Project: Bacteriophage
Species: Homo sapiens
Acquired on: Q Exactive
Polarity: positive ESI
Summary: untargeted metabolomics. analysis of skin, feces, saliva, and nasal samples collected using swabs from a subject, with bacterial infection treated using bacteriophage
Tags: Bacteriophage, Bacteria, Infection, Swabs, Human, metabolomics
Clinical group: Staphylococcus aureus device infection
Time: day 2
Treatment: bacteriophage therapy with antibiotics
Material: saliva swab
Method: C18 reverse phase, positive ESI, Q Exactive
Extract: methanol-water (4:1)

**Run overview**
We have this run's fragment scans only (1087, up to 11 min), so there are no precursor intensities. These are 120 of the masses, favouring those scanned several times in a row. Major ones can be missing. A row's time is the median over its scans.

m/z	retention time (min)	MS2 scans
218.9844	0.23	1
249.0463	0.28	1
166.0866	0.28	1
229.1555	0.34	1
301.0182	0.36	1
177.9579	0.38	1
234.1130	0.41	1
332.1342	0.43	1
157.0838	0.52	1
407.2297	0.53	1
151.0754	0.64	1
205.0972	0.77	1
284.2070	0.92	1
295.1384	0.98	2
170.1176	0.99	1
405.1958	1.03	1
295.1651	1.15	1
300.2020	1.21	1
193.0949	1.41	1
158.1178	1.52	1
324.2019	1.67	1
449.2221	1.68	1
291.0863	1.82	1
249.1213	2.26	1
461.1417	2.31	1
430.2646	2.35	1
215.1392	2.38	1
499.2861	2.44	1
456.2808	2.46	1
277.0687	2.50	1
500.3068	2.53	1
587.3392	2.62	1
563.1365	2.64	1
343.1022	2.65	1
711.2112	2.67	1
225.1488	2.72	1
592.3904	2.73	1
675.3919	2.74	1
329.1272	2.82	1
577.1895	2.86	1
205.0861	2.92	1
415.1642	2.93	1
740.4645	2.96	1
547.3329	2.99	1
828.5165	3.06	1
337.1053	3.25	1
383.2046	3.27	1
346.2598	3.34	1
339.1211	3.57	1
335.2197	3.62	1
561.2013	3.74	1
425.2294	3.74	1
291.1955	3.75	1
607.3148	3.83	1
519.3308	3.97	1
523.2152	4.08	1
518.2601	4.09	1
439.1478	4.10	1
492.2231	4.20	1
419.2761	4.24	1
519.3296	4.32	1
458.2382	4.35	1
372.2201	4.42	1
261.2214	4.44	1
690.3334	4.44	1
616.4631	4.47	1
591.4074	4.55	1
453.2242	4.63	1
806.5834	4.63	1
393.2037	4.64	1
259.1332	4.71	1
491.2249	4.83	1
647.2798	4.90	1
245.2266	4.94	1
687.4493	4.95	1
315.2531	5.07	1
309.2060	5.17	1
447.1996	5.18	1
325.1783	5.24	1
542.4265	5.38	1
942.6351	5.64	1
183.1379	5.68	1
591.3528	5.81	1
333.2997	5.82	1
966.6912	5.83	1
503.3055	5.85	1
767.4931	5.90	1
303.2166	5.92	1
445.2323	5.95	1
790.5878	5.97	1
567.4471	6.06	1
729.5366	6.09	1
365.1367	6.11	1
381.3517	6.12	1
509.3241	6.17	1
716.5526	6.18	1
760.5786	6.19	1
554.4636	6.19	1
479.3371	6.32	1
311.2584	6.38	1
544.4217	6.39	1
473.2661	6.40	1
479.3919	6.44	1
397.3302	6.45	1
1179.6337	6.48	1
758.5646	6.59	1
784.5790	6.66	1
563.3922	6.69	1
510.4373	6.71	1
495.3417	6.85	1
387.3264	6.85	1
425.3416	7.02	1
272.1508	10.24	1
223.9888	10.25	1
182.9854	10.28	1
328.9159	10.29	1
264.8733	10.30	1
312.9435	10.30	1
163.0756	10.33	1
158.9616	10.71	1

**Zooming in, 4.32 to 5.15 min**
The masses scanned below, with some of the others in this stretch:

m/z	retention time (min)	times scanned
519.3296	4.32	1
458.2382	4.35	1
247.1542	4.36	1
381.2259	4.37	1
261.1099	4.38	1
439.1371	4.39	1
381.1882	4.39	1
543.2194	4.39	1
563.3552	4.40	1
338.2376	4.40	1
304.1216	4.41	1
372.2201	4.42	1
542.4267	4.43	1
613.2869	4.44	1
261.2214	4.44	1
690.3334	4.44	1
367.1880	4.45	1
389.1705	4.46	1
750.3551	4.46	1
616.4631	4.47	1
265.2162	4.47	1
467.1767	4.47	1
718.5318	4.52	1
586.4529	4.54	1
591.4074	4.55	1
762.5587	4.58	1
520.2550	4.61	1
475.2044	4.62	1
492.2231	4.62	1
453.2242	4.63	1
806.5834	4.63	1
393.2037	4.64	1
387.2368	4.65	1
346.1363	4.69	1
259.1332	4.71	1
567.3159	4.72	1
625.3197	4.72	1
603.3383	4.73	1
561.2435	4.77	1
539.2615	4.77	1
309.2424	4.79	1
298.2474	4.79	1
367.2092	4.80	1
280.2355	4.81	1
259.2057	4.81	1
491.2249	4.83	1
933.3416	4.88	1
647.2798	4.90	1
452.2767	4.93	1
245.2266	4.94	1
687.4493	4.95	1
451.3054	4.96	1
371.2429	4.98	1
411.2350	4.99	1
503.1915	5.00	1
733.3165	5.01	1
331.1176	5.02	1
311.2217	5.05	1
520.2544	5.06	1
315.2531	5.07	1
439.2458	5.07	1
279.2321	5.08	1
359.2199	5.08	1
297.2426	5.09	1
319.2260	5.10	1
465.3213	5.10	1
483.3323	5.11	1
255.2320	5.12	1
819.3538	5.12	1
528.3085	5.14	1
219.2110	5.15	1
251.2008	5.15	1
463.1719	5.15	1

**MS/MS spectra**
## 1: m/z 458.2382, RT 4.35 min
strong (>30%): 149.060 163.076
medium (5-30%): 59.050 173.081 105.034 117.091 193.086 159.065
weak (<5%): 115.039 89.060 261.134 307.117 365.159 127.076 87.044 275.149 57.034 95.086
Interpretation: Likely formula C22H32O9 ([M+NH4]+, ion C22H36NO9+). Class: Benzene and substituted derivatives.

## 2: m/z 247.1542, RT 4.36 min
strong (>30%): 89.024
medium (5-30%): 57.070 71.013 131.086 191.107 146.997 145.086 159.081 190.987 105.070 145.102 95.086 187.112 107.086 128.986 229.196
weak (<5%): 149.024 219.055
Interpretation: Likely formula C12H22O5 ([M+H]+, ion C12H23O5+).
Structure candidates for C12H22O5 [M+H]+, most likely first: dibutyl (s)-malate, CCCCOC(=O)CC(O)C(=O)OCCCC (0.23); not listed (0.77)

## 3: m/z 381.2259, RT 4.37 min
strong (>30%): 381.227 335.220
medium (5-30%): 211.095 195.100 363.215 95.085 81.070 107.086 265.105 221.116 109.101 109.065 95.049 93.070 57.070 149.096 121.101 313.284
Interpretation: Candidate ion formulas, none certain: C19H34NaO6+ 0.08. Losses from the precursor: H2O to 363.215, CH2O2 to 335.220. By mass alone: 109.101 C8H13+, 109.065 C7H9O+, 95.085 C7H11+, 93.070 C7H9+, 81.070 C6H9+.

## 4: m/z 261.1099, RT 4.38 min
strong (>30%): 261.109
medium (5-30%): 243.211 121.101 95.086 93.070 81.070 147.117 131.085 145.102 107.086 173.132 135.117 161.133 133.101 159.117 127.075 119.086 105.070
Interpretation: Likely formula C13H18O4 ([M+Na]+, ion C13H18NaO4+).

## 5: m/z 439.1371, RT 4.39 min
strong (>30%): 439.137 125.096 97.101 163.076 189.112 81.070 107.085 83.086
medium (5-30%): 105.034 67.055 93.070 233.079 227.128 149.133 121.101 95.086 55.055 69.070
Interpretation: Likely formula C22H24O8 ([M+Na]+, ion C22H24NaO8+).

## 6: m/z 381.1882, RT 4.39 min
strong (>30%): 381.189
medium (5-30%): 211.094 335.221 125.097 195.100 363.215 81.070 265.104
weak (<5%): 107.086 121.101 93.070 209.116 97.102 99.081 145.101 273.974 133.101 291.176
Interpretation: Tentative composition C18H30NaO7+.

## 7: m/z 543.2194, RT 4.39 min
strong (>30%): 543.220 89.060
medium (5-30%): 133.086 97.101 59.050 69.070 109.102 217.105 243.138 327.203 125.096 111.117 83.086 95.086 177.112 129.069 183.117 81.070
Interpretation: Tentative composition C27H36NaO10+. This scan alone may not settle the call.

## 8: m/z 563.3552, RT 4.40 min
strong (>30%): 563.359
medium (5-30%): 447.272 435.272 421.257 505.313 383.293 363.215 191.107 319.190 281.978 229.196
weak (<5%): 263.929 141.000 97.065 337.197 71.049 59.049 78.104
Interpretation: Likely formula C30H52O8 ([M+Na]+, ion C30H52NaO8+). This scan alone may not settle the call.
Structure candidates for C30H52O8 [M+Na]+, most likely first: CC(C)(O)C=CCC(C)(O)C1CCC(C)(C2CCC(C3(C)CCC(C(C)(O)CC=CC(C)(C)OO)O3)O2)O1 (0.17); not listed (0.83)

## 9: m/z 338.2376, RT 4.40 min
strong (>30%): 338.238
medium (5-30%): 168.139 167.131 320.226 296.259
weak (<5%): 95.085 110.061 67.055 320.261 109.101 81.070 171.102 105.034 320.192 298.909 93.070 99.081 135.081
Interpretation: Losses from the precursor: H2O to 320.226. By mass alone: 110.061 C6H8NO+, 109.101 C8H13+, 95.085 C7H11+, 81.070 C6H9+, 67.055 C5H7+.

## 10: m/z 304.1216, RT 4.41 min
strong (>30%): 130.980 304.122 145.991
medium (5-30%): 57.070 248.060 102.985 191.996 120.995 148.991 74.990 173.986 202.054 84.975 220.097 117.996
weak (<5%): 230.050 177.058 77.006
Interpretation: Tentative composition C13H22NO5S+.

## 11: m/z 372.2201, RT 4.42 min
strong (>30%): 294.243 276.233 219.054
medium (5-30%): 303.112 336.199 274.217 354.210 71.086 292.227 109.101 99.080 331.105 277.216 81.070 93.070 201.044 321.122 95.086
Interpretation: Composition C19H34NO4S+; not identified further.

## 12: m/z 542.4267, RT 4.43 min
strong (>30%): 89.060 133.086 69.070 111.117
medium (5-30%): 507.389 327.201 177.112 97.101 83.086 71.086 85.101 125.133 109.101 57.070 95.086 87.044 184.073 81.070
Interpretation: Likely formula C27H56O9 ([M+NH4]+, ion C27H60NO9+). Class: Organooxygen compounds.
Structure candidates for C27H56O9 [M+NH4]+, most likely first: CCCCCCCCCCCC(O)COCCOCCOCCOCCOCCOCCOCCO (in silico) (0.09); CCCCCCCCCCCCOCOCCOCCOCCOCCOCCOCCOCCO (0.05); not listed (0.86)

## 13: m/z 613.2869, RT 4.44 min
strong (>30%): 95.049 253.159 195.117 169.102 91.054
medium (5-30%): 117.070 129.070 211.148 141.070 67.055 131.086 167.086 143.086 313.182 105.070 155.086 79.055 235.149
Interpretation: Candidate ion formulas, none certain: C30H45O13+ 0.52. If right, neutral C30H44O13, [M+H]+. By mass alone: 169.102 C13H13+, 129.070 C10H9+, 117.070 C9H9+, 95.049 C6H7O+, 91.054 C7H7+. Often a marker: 91.054 (benzyl or tropylium); isomers are possible.

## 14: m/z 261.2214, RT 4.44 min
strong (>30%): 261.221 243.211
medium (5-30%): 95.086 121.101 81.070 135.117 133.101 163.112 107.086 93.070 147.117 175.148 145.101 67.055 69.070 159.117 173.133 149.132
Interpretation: Composition C18H29O+; not identified further. Class: Fatty Acyls.

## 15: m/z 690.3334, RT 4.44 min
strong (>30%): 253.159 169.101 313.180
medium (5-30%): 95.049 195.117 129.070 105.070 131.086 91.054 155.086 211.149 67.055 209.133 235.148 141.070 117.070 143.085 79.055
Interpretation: Likely formula C32H48O15 ([M+NH4]+, ion C32H52NO15+).

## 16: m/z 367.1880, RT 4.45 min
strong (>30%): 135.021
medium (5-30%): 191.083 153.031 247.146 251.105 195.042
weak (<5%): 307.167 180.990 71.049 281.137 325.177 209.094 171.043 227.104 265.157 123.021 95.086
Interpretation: Candidate ion formulas, none certain: C16H32O7P+ 0.66; C21H28NaO4+ 0.18. If right, neutral C16H31O7P, [M+H]+.

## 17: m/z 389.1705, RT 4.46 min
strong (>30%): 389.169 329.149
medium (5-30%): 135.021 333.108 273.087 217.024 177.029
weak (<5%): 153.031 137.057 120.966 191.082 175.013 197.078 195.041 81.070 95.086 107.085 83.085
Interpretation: Likely formula C16H31O7P ([M+Na]+, ion C16H31NaO7P+).

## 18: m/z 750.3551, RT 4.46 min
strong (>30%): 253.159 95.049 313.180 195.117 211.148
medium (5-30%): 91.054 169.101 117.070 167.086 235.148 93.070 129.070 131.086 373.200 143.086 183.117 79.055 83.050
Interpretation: Likely formula C34H52O17 ([M+NH4]+, ion C34H56NO17+).

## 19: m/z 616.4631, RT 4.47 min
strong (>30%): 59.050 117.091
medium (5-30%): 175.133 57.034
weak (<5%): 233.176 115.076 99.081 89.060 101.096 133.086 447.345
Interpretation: Likely PPG (10), CC(O)COC(C)COC(C)COC(C)COC(C)COC(C)COC(C)COC(C)COC(C)COC(C)CO (C30H62O11, [M+NH4]+). Class: Organooxygen compounds.
Structure candidates for C30H62O11 [M+NH4]+, most likely first: PPG (10), CC(O)COC(C)COC(C)COC(C)COC(C)COC(C)COC(C)COC(C)COC(C)COC(C)CO (0.81); CC(O)COC(C)COC(C)COC(C)COC(C)COCC(C)OCC(C)OCC(C)OCC(C)OCC(C)O (0.06); not listed (0.13)

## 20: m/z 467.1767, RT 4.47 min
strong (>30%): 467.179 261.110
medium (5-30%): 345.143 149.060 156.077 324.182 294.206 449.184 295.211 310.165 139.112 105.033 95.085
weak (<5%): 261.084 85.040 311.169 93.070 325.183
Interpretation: By mass alone: 156.077 C6H10N3O2+, 139.112 C9H15O+, 95.085 C7H11+, 93.070 C7H9+, 85.040 C3H5N2O+.

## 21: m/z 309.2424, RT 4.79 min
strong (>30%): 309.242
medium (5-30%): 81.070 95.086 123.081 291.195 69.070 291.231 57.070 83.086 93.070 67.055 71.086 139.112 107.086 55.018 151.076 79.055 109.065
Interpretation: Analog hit: FA 18:3;O | [M+H]+ | delta +14.0157 | +CH2. (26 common, 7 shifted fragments) Ion C19H33O3+, neutral C19H32O3. The link is tentative.

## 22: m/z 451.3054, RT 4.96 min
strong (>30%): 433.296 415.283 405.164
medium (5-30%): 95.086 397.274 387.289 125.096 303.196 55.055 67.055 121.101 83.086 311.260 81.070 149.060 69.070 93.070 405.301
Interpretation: Tentative composition C26H43O6+. This ion alone may not settle the call.

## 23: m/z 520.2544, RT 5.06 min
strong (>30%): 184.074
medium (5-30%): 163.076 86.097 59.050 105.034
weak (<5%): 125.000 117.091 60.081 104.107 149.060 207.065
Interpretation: Formula only (level 4): ion C27H38NO9+; adduct uncertain.

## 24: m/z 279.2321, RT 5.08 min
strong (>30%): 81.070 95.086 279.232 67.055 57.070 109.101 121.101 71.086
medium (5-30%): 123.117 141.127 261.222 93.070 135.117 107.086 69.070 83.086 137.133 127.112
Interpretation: Composition C18H31O2+; not identified further.

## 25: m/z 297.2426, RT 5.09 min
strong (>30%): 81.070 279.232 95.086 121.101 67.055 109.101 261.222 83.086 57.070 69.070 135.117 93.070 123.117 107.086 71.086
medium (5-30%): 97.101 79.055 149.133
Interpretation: Composition C18H33O3+; not identified further.

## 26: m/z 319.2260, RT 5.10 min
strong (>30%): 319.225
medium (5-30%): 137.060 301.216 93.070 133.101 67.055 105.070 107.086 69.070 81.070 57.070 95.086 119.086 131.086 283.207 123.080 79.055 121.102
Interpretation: Composition C20H31O3+; not identified further.

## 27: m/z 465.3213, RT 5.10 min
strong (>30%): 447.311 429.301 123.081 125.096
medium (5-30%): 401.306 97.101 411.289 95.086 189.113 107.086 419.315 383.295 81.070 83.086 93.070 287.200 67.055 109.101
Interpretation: Composition C27H45O6+; not identified further.

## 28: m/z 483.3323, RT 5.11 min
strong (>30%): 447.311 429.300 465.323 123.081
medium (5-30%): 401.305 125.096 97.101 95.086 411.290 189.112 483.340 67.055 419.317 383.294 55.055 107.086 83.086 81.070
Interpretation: Composition C27H47O7+; not identified further.

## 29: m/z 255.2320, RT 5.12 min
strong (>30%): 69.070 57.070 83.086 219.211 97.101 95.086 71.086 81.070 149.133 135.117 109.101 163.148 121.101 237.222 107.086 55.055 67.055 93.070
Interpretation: Composition C16H31O2+; not identified further. Class: Fatty Acyls.

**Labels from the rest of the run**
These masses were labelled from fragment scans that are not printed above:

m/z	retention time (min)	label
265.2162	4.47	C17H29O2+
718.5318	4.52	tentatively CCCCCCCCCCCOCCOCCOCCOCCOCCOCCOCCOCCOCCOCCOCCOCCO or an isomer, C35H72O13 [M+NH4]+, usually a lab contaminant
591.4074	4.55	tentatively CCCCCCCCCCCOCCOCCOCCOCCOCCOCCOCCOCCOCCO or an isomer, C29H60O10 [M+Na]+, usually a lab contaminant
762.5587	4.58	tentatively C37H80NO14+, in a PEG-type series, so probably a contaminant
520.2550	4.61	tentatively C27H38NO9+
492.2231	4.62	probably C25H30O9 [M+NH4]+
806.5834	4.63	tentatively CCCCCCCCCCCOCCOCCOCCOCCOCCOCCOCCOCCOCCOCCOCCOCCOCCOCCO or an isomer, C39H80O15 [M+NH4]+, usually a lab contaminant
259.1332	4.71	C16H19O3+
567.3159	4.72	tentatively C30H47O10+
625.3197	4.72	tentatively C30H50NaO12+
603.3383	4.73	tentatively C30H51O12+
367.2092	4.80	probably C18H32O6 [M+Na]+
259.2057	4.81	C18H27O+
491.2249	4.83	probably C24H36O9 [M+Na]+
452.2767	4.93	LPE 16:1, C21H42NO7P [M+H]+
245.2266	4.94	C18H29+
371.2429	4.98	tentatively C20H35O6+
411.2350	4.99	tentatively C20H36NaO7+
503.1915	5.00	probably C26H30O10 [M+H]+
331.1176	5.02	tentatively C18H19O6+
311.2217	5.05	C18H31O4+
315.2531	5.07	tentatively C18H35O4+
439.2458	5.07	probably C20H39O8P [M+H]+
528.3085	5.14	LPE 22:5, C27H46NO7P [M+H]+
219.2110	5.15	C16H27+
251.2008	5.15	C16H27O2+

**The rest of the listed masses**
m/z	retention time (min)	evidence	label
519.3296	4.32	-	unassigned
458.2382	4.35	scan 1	probably C22H32O9 [M+NH4]+
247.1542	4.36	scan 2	probably C12H22O5 [M+H]+
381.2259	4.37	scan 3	unassigned
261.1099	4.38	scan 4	probably C13H18O4 [M+Na]+
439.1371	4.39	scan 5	probably C22H24O8 [M+Na]+
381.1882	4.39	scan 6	tentatively C18H30NaO7+
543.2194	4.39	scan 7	tentatively C27H36NaO10+
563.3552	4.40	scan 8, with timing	probably C30H52O8 [M+Na]+, though it may just be [M+K]+ of the molecule that gives 542.4267 (C27H56O9)
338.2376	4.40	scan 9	unassigned
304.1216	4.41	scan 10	tentatively C13H22NO5S+
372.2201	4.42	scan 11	C19H34NO4S+
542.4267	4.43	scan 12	probably C27H56O9 [M+NH4]+, in a PEG-type series, so probably a contaminant
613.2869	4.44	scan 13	unassigned
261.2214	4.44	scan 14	C18H29O+
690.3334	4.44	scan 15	probably C32H48O15 [M+NH4]+
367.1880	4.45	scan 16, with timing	probably [M+H]+ of the molecule that gives 389.1705 (C16H31O7P)
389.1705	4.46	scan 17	probably C16H31O7P [M+Na]+
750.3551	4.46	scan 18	probably C34H52O17 [M+NH4]+
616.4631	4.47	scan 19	likely PPG (10), C30H62O11 [M+NH4]+, usually a lab contaminant
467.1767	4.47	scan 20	unassigned
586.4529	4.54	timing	probably [M+NH4]+ of the molecule that gives 591.4074 (tentatively CCCCCCCCCCCOCCOCCOCCOCCOCCOCCOCCOCCOCCO or an isomer), usually a lab contaminant
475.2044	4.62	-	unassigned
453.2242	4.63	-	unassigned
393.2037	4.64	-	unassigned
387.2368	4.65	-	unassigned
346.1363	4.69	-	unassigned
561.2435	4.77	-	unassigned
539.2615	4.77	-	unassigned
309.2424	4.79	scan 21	probably C19H32O3 [M+H]+
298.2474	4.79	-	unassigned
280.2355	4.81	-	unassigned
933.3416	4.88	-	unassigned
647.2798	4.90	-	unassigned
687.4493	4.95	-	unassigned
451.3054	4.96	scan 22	tentatively C26H43O6+
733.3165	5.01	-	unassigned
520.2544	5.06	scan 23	C27H38NO9+
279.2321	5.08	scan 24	C18H31O2+
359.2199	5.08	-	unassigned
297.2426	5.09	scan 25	C18H33O3+
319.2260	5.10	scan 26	C20H31O3+
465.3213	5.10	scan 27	C27H45O6+
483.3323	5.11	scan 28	C27H47O7+
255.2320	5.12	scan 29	C16H31O2+
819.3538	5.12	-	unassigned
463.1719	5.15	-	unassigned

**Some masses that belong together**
- At 4.46 min, 2 masses probably come from one molecule, C16H31O7P: 389.1705 [M+Na]+ and 367.1880 [M+H]+.
- At 4.55 min, 2 masses probably come from one molecule, tentatively CCCCCCCCCCCOCCOCCOCCOCCOCCOCCOCCOCCOCCO or an isomer (C29H60O10), usually a lab contaminant: 591.4074 [M+Na]+ and 586.4529 [M+NH4]+.